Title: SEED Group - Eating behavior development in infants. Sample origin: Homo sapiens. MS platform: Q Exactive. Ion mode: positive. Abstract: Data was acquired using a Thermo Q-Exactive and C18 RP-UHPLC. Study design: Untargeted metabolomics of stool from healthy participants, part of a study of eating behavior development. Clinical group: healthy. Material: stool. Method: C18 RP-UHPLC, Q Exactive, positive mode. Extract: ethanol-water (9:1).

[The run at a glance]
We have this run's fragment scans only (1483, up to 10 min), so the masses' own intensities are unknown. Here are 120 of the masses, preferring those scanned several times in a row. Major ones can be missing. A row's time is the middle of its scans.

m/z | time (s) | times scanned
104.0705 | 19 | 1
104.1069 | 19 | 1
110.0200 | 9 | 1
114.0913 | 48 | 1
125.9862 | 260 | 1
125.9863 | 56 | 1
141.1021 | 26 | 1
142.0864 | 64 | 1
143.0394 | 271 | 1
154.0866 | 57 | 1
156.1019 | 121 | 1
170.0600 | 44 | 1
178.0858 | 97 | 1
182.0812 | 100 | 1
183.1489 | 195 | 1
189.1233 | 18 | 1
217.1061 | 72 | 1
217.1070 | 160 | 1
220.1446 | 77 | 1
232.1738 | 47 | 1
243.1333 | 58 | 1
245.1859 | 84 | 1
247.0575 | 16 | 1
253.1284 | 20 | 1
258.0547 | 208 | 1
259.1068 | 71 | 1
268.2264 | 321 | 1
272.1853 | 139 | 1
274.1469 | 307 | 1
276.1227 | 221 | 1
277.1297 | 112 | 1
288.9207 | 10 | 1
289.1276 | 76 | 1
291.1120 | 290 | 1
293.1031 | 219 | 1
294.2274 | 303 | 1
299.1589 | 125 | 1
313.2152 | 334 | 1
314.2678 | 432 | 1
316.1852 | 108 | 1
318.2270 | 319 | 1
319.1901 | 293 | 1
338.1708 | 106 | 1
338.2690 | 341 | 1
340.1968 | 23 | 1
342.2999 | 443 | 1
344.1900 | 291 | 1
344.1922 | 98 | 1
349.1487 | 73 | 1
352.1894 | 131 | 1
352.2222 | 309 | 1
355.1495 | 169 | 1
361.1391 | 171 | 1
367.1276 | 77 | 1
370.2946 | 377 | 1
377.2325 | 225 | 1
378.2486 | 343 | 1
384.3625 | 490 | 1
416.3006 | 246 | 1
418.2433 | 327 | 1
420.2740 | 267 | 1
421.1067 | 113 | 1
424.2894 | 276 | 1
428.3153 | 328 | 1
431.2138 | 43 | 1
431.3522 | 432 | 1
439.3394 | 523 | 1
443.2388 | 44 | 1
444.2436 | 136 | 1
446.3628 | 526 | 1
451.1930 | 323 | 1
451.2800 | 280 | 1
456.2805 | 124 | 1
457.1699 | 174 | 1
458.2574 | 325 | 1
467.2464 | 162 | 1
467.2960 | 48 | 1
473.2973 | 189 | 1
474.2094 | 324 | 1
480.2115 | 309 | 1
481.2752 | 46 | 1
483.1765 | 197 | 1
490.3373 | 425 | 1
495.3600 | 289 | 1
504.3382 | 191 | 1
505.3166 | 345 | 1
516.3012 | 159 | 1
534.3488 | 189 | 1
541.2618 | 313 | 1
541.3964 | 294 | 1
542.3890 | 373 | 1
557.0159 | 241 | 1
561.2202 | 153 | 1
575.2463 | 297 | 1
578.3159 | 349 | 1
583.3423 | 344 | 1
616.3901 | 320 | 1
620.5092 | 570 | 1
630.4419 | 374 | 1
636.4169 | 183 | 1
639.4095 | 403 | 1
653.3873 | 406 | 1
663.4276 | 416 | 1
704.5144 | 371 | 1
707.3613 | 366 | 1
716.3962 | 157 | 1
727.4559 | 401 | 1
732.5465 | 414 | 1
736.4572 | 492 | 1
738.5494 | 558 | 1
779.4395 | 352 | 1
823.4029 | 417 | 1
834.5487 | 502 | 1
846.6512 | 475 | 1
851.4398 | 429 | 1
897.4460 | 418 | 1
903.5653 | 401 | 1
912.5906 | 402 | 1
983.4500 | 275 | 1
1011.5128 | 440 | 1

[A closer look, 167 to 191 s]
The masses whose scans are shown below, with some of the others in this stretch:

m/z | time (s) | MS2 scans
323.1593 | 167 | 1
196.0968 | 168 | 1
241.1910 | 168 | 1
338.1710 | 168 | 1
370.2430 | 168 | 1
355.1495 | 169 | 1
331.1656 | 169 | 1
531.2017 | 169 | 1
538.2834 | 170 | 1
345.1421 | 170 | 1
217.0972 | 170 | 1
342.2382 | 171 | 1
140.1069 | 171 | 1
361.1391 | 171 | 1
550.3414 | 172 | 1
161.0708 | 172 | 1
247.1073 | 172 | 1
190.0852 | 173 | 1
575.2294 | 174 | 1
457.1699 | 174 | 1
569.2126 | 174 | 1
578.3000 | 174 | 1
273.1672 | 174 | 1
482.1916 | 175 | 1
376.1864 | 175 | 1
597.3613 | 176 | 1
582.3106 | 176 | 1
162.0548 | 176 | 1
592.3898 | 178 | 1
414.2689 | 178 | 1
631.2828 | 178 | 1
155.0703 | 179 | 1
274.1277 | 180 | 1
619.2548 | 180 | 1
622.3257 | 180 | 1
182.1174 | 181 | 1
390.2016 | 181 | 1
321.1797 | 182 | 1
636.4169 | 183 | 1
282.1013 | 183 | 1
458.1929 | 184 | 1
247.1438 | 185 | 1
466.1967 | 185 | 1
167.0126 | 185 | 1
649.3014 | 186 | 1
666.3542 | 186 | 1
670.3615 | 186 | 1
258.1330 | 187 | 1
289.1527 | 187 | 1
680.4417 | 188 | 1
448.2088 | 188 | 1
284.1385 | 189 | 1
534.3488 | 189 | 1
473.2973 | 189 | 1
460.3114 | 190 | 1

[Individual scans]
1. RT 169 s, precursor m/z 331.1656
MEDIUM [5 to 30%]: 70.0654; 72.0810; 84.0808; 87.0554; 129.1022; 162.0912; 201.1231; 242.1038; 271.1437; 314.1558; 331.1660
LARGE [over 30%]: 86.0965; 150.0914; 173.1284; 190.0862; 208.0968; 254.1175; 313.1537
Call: Likely formula C18H22N2O4 ([M+H]+, ion C18H23N2O4+). Estimated probability 0.95.
Annotated peaks: m/z 70.0654 C4H8N+ | m/z 72.0810 C4H10N+ | m/z 84.0808 C5H10N+ | m/z 86.0965 C5H12N+ | m/z 87.0554 C3H7N2O+ | m/z 129.1022 C6H13N2O+ | m/z 150.0914 C9H12NO+ | m/z 162.0912 C10H12NO+ | m/z 173.1284 C8H17N2O2+ | m/z 190.0862 C11H12NO2+ | m/z 201.1231 C9H17N2O3+ | m/z 208.0968 C11H14NO3+ | m/z 254.1175 C16H16NO2+ (loss of C2H7NO2) | m/z 271.1437 C16H19N2O2+ (loss of C2H4O2) | m/z 313.1537 C18H21N2O3+ (loss of H2O) | m/z 331.1660 C18H23N2O4+ precursor

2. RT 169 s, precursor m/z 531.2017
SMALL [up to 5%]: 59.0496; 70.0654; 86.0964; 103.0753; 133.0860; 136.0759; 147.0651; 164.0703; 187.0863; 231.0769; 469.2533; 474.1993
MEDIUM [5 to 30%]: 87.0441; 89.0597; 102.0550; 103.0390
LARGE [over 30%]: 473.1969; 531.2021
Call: Small ions: 136.0759 C8H10NO+, 103.0390 C4H7O3+, 102.0550 C4H8NO2+, 89.0597 C4H9O2+, 87.0441 C4H7O2+, 70.0654 C4H8N+. Often a marker: 89.0597 (polyethylene glycol unit); isomers are possible. Candidate ion formulas, none certain: C19H35N2O15+ 0.39. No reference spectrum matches.

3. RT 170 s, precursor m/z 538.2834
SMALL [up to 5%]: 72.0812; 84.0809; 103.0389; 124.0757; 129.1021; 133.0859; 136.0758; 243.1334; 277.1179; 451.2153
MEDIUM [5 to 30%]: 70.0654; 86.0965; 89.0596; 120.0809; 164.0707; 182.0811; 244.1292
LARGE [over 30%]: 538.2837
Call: Small ions: 136.0758 C8H10NO+, 124.0757 C7H10NO+, 120.0809 C8H10N+, 103.0389 C4H7O3+, 89.0596 C4H9O2+, 86.0965 C5H12N+, 84.0809 C5H10N+, 72.0812 C4H10N+, 70.0654 C4H8N+. Often a marker: 136.0758 (tyrosine immonium), 120.0809 (phenylalanine immonium), 89.0596 (polyethylene glycol unit); isomers are possible. No formula scored well. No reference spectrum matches.

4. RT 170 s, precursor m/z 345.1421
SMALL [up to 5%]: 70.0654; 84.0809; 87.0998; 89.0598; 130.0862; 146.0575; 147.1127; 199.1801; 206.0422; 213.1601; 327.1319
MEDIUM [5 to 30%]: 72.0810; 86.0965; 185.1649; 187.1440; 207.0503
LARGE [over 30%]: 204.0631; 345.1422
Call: Small ions: 147.1127 C6H15N2O2+, 89.0598 C4H9O2+, 86.0965 C5H12N+, 84.0809 C5H10N+, 72.0810 C4H10N+, 70.0654 C4H8N+. Often a marker: 86.0965 (leucine or isoleucine immonium); isomers are possible. Candidate ion formulas, none certain: C16H22N2NaO5+ 0.20. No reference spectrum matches.

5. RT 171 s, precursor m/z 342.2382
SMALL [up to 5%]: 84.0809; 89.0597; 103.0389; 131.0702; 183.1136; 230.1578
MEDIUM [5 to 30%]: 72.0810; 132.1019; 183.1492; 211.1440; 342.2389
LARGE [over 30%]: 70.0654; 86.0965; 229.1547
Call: Level 2: diprotin A | C17H31N3O4 | [M+H]+ | C1(C(=O)NC(C(=O)O)C(C)CC)CCCN1C(=O)C(N)C(C)CC A positional isomer or stereoisomer could give the same spectrum.
Annotated peaks: m/z 70.0654 C4H8N+ | m/z 72.0810 C4H10N+ | m/z 84.0809 C5H10N+ | m/z 86.0965 C5H12N+ | m/z 132.1019 C6H14NO2+ | m/z 183.1492 C10H19N2O+ | m/z 211.1440 C11H19N2O2+ | m/z 229.1547 C11H21N2O3+ | m/z 342.2389 C17H32N3O4+ precursor

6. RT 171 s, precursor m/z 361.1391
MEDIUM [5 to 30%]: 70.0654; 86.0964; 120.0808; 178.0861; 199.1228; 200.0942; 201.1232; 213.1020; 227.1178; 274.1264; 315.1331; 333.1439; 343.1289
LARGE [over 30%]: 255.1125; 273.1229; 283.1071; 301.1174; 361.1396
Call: Likely formula C18H20N2O6 ([M+H]+, ion C18H21N2O6+). Estimated probability 0.95.
Annotated peaks: m/z 70.0654 C4H8N+ | m/z 86.0964 C5H12N+ | m/z 120.0808 C8H10N+ | m/z 178.0861 C10H12NO2+ | m/z 199.1228 C13H15N2+ | m/z 213.1020 C13H13N2O+ | m/z 227.1178 C14H15N2O+ | m/z 255.1125 C15H15N2O2+ | m/z 273.1229 C15H17N2O3+ (loss of C3H4O3) | m/z 283.1071 C16H15N2O3+ (loss of C2H6O3) | m/z 301.1174 C16H17N2O4+ (loss of C2H4O2) | m/z 315.1331 C17H19N2O4+ (loss of CH2O2) | m/z 333.1439 C17H21N2O5+ (loss of CO) | m/z 343.1289 C18H19N2O5+ (loss of H2O) | m/z 361.1396 C18H21N2O6+ precursor
Possible structures for C18H20N2O6 [M+H]+ (probability): 9% CC1=C(CCC(=O)O)C(=Cc2[nH]c(C=O)c(C)c2CCC(=O)O)NC1=O (in silico) | 3% Cc1c(-c2[nH]c(C=O)c(CCC(=O)O)c2C)[nH]c(C=O)c1CCC(=O)O (in silico) | 3% Cc1c(C=O)[nH]c(-c2[nH]c(C=O)c(C)c2CCC(=O)O)c1CCC(=O)O (in silico) | 85% something else

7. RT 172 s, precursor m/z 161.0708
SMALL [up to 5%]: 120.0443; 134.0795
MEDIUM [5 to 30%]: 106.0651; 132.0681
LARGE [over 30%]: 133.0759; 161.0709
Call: Likely formula C9H8N2O ([M+H]+, ion C9H9N2O+). Estimated probability 1.00.
Annotated peaks: m/z 106.0651 C7H8N+ (loss of C2HNO) | m/z 120.0443 C7H6NO+ (loss of C2H3N) | m/z 132.0681 C8H8N2+• | m/z 161.0709 C9H9N2O+ precursor
Possible structures for C9H8N2O [M+H]+ (probability): 20% N-(1H-indol-3-yl)formamide, O=CNc1c[nH]c2ccccc12 | 4% 4-(1,3-oxazol-5-yl)aniline, Nc1ccc(-c2cnco2)cc1 | 76% something else

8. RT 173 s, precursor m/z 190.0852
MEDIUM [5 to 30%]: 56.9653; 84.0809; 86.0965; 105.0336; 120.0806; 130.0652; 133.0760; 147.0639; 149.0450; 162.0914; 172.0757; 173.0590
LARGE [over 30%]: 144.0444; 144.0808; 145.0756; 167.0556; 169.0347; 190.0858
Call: Best ion formula, uncertain: C11H12NO2+. A better scan would help confirm this. Estimated probability 0.55.
Annotated peaks: m/z 105.0336 C7H5O+ (loss of C4H7NO) | m/z 120.0806 C8H10N+ (loss of C3H2O2) | m/z 130.0652 C9H8N+ (loss of C2H4O2) | m/z 144.0444 C9H6NO+ (loss of C2H6O) | m/z 144.0808 C10H10N+ (loss of CH2O2) | m/z 162.0914 C10H12NO+ (loss of CO) | m/z 172.0757 C11H10NO+ (loss of H2O) | m/z 173.0590 C11H9O2+ (loss of NH3) | m/z 190.0858 C11H12NO2+ precursor

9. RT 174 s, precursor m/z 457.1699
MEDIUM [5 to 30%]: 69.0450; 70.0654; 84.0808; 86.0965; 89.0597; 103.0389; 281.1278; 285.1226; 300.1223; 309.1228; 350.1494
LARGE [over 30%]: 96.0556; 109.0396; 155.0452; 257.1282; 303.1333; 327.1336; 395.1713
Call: Small ions: 155.0452 C6H7N2O3+, 109.0396 C5H5N2O+, 103.0389 C4H7O3+, 96.0556 C4H6N3+, 89.0597 C4H9O2+, 86.0965 C5H12N+, 84.0808 C5H10N+, 70.0654 C4H8N+, 69.0450 C3H5N2+. Often a marker: 86.0965 (leucine or isoleucine immonium), 70.0654 (proline immonium); isomers are possible. No formula scored well. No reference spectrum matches.

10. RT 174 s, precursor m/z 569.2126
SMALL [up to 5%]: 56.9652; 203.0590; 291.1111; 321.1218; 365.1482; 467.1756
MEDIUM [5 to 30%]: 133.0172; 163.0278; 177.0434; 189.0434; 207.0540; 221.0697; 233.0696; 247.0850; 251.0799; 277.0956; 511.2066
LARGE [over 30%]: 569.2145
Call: No formula scored well. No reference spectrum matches.

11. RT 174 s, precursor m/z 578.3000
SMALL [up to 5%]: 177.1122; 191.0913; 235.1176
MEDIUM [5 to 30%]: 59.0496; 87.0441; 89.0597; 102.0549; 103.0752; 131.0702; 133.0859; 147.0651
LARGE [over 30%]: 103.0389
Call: Small ions: 103.0389 C4H7O3+, 102.0549 C4H8NO2+, 89.0597 C4H9O2+, 87.0441 C4H7O2+, 59.0496 C3H7O+. Often a marker: 89.0597 (polyethylene glycol unit); isomers are possible. Candidate ion formulas, none certain: C27H48NO10S+ 0.39. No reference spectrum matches.

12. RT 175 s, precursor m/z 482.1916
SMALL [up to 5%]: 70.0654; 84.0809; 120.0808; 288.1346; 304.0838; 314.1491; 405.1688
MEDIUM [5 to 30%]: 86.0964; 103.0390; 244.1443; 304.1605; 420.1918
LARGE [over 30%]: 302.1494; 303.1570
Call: Small ions: 103.0390 C4H7O3+, 86.0964 C5H12N+. Candidate ion formulas, none certain: C25H28N3O7+ 0.42. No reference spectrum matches.

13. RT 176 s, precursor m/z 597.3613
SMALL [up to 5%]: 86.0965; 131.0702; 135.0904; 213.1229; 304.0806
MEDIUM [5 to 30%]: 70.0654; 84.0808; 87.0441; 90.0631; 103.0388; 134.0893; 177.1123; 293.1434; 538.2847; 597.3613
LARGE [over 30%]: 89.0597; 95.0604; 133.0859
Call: Small ions: 103.0388 C4H7O3+, 95.0604 C5H7N2+, 89.0597 C4H9O2+, 87.0441 C4H7O2+, 84.0808 C5H10N+, 70.0654 C4H8N+. Often a marker: 89.0597 (polyethylene glycol unit); isomers are possible. Candidate ion formulas, none certain: C28H49N6O8+ 0.10. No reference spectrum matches.

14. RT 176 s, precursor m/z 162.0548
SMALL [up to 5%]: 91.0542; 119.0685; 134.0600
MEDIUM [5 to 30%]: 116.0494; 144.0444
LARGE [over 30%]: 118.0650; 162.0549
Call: C9H7NO2, seen as [M+H]+. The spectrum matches Indole-3-carboxylic acid, O=C(O)c1c[nH]c2ccccc12 (MSI level 2). Stereochemistry is not determined.
Annotated peaks: m/z 91.0542 C7H7+ (loss of C2HNO2) | m/z 116.0494 C8H6N+ (loss of CH2O2) | m/z 118.0650 C8H8N+ (loss of CO2) | m/z 134.0600 C8H8NO+ (loss of CO) | m/z 144.0444 C9H6NO+ (loss of H2O) | m/z 162.0549 C9H8NO2+ precursor

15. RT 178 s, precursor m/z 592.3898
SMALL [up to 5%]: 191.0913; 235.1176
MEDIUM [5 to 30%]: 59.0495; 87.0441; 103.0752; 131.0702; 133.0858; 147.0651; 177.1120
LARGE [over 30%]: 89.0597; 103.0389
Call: Likely formula C26H54O13 ([M+NH4]+, ion C26H58NO13+). Estimated probability 0.91.
Annotated peaks: m/z 59.0495 C3H7O+ | m/z 87.0441 C4H7O2+ | m/z 89.0597 C4H9O2+ | m/z 103.0389 C4H7O3+ | m/z 103.0752 C5H11O2+ | m/z 131.0702 C6H11O3+ | m/z 147.0651 C6H11O4+ | m/z 177.1120 C8H17O4+

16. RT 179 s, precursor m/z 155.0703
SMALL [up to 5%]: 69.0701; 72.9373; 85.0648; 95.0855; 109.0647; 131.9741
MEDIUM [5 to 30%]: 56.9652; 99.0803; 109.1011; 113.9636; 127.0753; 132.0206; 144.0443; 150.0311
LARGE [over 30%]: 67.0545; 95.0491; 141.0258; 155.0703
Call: The ion is C8H11O3+. Estimated probability 1.00.
Annotated peaks: m/z 67.0545 C5H7+ (loss of C3H4O3) | m/z 69.0701 C5H9+ (loss of C3H2O3) | m/z 85.0648 C5H9O+ (loss of C3H2O2) | m/z 95.0491 C6H7O+ (loss of C2H4O2) | m/z 99.0803 C6H11O+ (loss of C2O2) | m/z 109.0647 C7H9O+ (loss of CH2O2) | m/z 127.0753 C7H11O2+ (loss of CO) | m/z 155.0703 C8H11O3+ precursor

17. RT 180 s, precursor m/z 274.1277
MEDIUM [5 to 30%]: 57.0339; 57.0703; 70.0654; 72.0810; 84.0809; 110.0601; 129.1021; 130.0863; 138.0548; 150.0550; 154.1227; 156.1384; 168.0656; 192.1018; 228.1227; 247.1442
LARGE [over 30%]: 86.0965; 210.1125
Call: Best ion formula, uncertain: C12H20NO6+. Estimated probability 0.83.
Annotated peaks: m/z 57.0339 C3H5O+ | m/z 57.0703 C4H9+ | m/z 70.0654 C4H8N+ | m/z 72.0810 C4H10N+ | m/z 84.0809 C5H10N+ | m/z 86.0965 C5H12N+ | m/z 110.0601 C6H8NO+ | m/z 130.0863 C6H12NO2+ | m/z 138.0548 C7H8NO2+ | m/z 150.0550 C8H8NO2+ | m/z 154.1227 C9H16NO+ | m/z 156.1384 C9H18NO+ | m/z 168.0656 C8H10NO3+ | m/z 192.1018 C11H14NO2+ | m/z 210.1125 C11H16NO3+ (loss of CH2O2 + H2O) | m/z 228.1227 C11H18NO4+ (loss of CH2O2)

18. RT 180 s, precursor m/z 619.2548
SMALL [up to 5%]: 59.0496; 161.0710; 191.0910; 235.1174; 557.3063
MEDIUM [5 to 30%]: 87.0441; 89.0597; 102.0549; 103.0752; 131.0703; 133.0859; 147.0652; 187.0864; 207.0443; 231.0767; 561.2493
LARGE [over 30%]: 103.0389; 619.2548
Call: Small ions: 103.0389 C4H7O3+, 102.0549 C4H8NO2+, 89.0597 C4H9O2+, 87.0441 C4H7O2+. Often a marker: 89.0597 (polyethylene glycol unit); isomers are possible. Candidate ion formulas, none certain: C23H43N2O17+ 0.39. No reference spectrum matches.

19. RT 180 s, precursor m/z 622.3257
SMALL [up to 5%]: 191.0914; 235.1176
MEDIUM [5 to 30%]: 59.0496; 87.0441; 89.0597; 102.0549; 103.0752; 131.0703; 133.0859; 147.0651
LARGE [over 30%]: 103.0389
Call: Small ions: 103.0389 C4H7O3+, 102.0549 C4H8NO2+, 89.0597 C4H9O2+, 87.0441 C4H7O2+, 59.0496 C3H7O+. Often a marker: 89.0597 (polyethylene glycol unit); isomers are possible. No formula scored well. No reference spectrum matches.

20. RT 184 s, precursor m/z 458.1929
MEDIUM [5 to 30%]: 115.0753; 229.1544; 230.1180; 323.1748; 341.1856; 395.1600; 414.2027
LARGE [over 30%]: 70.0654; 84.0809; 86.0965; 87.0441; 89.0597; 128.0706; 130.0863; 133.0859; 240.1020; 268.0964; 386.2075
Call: Mass differences fit CO2 to 414.2027. Candidate ion formulas, none certain: C23H28N3O7+ 0.54. Top candidate: [M+H]+ of C23H27N3O7. If C23H28N3O7+: peaks explained: 414.2027 C22H28N3O5+, 395.1600 C22H23N2O5+, 386.2075 C21H28N3O4+, 341.1856 C20H25N2O3+, 323.1748 C20H23N2O2+, 268.0964 C16H14NO3+, 240.1020 C15H14NO2+, 230.1180 C14H16NO2+, 229.1544 C11H21N2O3+, 130.0863 C6H12NO2+, 128.0706 C6H10NO2+, 115.0753 C6H11O2+, 89.0597 C4H9O2+, 87.0441 C4H7O2+, 86.0965 C5H12N+, 84.0809 C5H10N+, 70.0654 C4H8N+. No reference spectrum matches.

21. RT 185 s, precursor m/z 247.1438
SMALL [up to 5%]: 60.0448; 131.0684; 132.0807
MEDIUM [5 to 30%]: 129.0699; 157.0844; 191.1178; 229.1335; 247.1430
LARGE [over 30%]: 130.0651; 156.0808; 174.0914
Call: The ion is C14H19N2O2+. Estimated probability 1.00.
Annotated peaks: m/z 129.0699 C10H9+ | m/z 130.0651 C9H8N+ | m/z 132.0807 C9H10N+ | m/z 156.0808 C11H10N+ (loss of C3H9NO2) | m/z 174.0914 C11H12NO+ (loss of C3H7NO) | m/z 191.1178 C11H15N2O+ (loss of C3H4O) | m/z 229.1335 C14H17N2O+ (loss of H2O) | m/z 247.1430 C14H19N2O2+ precursor

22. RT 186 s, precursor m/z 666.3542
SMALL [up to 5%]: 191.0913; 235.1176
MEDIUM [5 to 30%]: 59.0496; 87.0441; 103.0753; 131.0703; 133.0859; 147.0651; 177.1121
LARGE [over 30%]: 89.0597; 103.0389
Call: Small ions: 103.0389 C4H7O3+, 89.0597 C4H9O2+, 87.0441 C4H7O2+, 59.0496 C3H7O+. Often a marker: 89.0597 (polyethylene glycol unit); isomers are possible. Candidate ion formulas, none certain: C27H56NO17+ 0.31. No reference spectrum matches.

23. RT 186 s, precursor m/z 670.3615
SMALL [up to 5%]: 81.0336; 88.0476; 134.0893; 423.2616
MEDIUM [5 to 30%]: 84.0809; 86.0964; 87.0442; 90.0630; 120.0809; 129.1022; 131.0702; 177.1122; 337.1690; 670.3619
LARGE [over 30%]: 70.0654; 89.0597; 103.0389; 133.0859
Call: Small ions: 129.1022 C6H13N2O+, 120.0809 C8H10N+, 103.0389 C4H7O3+, 89.0597 C4H9O2+, 87.0442 C4H7O2+, 86.0964 C5H12N+, 84.0809 C5H10N+, 70.0654 C4H8N+. Often a marker: 89.0597 (polyethylene glycol unit), 86.0964 (leucine or isoleucine immonium), 84.0809 (lysine or pipecolate immonium); isomers are possible. No formula scored well. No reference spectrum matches.

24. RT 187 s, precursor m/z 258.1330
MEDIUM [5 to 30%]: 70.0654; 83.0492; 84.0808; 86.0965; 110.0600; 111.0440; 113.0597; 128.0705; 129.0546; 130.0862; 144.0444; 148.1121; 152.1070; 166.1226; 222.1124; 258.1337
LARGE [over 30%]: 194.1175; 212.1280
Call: Likely formula C12H19NO5 ([M+H]+, ion C12H20NO5+). Estimated probability 0.71.
Annotated peaks: m/z 70.0654 C4H8N+ | m/z 83.0492 C5H7O+ | m/z 84.0808 C5H10N+ | m/z 86.0965 C5H12N+ | m/z 110.0600 C6H8NO+ | m/z 111.0440 C6H7O2+ | m/z 113.0597 C6H9O2+ | m/z 128.0705 C6H10NO2+ | m/z 129.0546 C6H9O3+ | m/z 130.0862 C6H12NO2+ | m/z 144.0444 C9H6NO+ | m/z 148.1121 C10H14N+ | m/z 152.1070 C9H14NO+ | m/z 166.1226 C10H16NO+ (loss of C2H4O4) | m/z 194.1175 C11H16NO2+ (loss of CH2O2 + H2O) | m/z 212.1280 C11H18NO3+ (loss of CH2O2) | m/z 222.1124 C12H16NO3+ (loss of 2 H2O) | m/z 258.1337 C12H20NO5+ precursor

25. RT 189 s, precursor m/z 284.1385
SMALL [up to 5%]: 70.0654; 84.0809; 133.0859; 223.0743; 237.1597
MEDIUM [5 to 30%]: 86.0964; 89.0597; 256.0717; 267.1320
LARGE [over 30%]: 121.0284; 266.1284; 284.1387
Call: Best ion formula, uncertain: C16H18N3O2+. Estimated probability 0.68.
Annotated peaks: m/z 70.0654 C4H8N+ | m/z 86.0964 C5H12N+ | m/z 121.0284 C7H5O2+ | m/z 266.1284 C16H16N3O+ (loss of H2O) | m/z 284.1387 C16H18N3O2+ precursor

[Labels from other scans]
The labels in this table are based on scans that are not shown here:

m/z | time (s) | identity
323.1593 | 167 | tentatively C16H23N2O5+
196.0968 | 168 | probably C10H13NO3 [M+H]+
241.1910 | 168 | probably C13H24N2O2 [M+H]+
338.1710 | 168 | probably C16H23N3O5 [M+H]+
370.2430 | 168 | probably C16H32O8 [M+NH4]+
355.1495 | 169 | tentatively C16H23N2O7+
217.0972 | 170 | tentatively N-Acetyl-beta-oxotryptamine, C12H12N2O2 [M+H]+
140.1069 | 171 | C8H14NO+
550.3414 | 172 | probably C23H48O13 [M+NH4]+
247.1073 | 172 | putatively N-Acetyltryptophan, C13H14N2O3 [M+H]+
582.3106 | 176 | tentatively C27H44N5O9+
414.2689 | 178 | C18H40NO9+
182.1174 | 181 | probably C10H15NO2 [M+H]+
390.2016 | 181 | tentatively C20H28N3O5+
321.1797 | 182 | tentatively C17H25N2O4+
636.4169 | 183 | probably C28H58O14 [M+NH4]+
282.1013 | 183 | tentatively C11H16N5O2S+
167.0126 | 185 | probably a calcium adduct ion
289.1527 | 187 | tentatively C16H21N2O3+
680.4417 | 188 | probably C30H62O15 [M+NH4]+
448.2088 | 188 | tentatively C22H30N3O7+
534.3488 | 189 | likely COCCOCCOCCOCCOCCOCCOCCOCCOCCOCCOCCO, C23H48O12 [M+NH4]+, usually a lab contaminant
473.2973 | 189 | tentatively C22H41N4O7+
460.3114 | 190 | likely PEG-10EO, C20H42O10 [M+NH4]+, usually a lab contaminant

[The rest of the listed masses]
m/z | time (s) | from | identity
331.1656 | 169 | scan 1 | probably C18H22N2O4 [M+H]+
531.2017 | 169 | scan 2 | unassigned
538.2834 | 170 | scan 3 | unassigned
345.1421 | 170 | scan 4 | unassigned
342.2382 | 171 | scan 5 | putatively diprotin A or an isomer, C17H31N3O4 [M+H]+
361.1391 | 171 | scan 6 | probably C18H20N2O6 [M+H]+
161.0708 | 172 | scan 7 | probably C9H8N2O [M+H]+
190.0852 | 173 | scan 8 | tentatively C11H12NO2+
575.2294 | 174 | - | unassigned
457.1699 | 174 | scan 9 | unassigned
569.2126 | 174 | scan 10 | unassigned
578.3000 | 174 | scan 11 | unassigned
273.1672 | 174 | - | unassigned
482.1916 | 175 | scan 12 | unassigned
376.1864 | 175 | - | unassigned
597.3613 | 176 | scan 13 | unassigned
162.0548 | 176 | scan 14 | putatively Indole-3-carboxylic acid, C9H7NO2 [M+H]+
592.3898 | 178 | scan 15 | probably C26H54O13 [M+NH4]+
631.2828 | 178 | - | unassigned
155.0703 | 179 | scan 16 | C8H11O3+
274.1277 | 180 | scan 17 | tentatively C12H20NO6+
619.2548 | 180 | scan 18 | unassigned
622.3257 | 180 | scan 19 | unassigned
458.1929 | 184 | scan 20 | unassigned
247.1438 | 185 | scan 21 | C14H19N2O2+
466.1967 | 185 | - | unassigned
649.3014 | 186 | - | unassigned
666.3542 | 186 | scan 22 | unassigned
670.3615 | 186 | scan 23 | unassigned
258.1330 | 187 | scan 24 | probably C12H19NO5 [M+H]+
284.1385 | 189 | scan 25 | tentatively C16H18N3O2+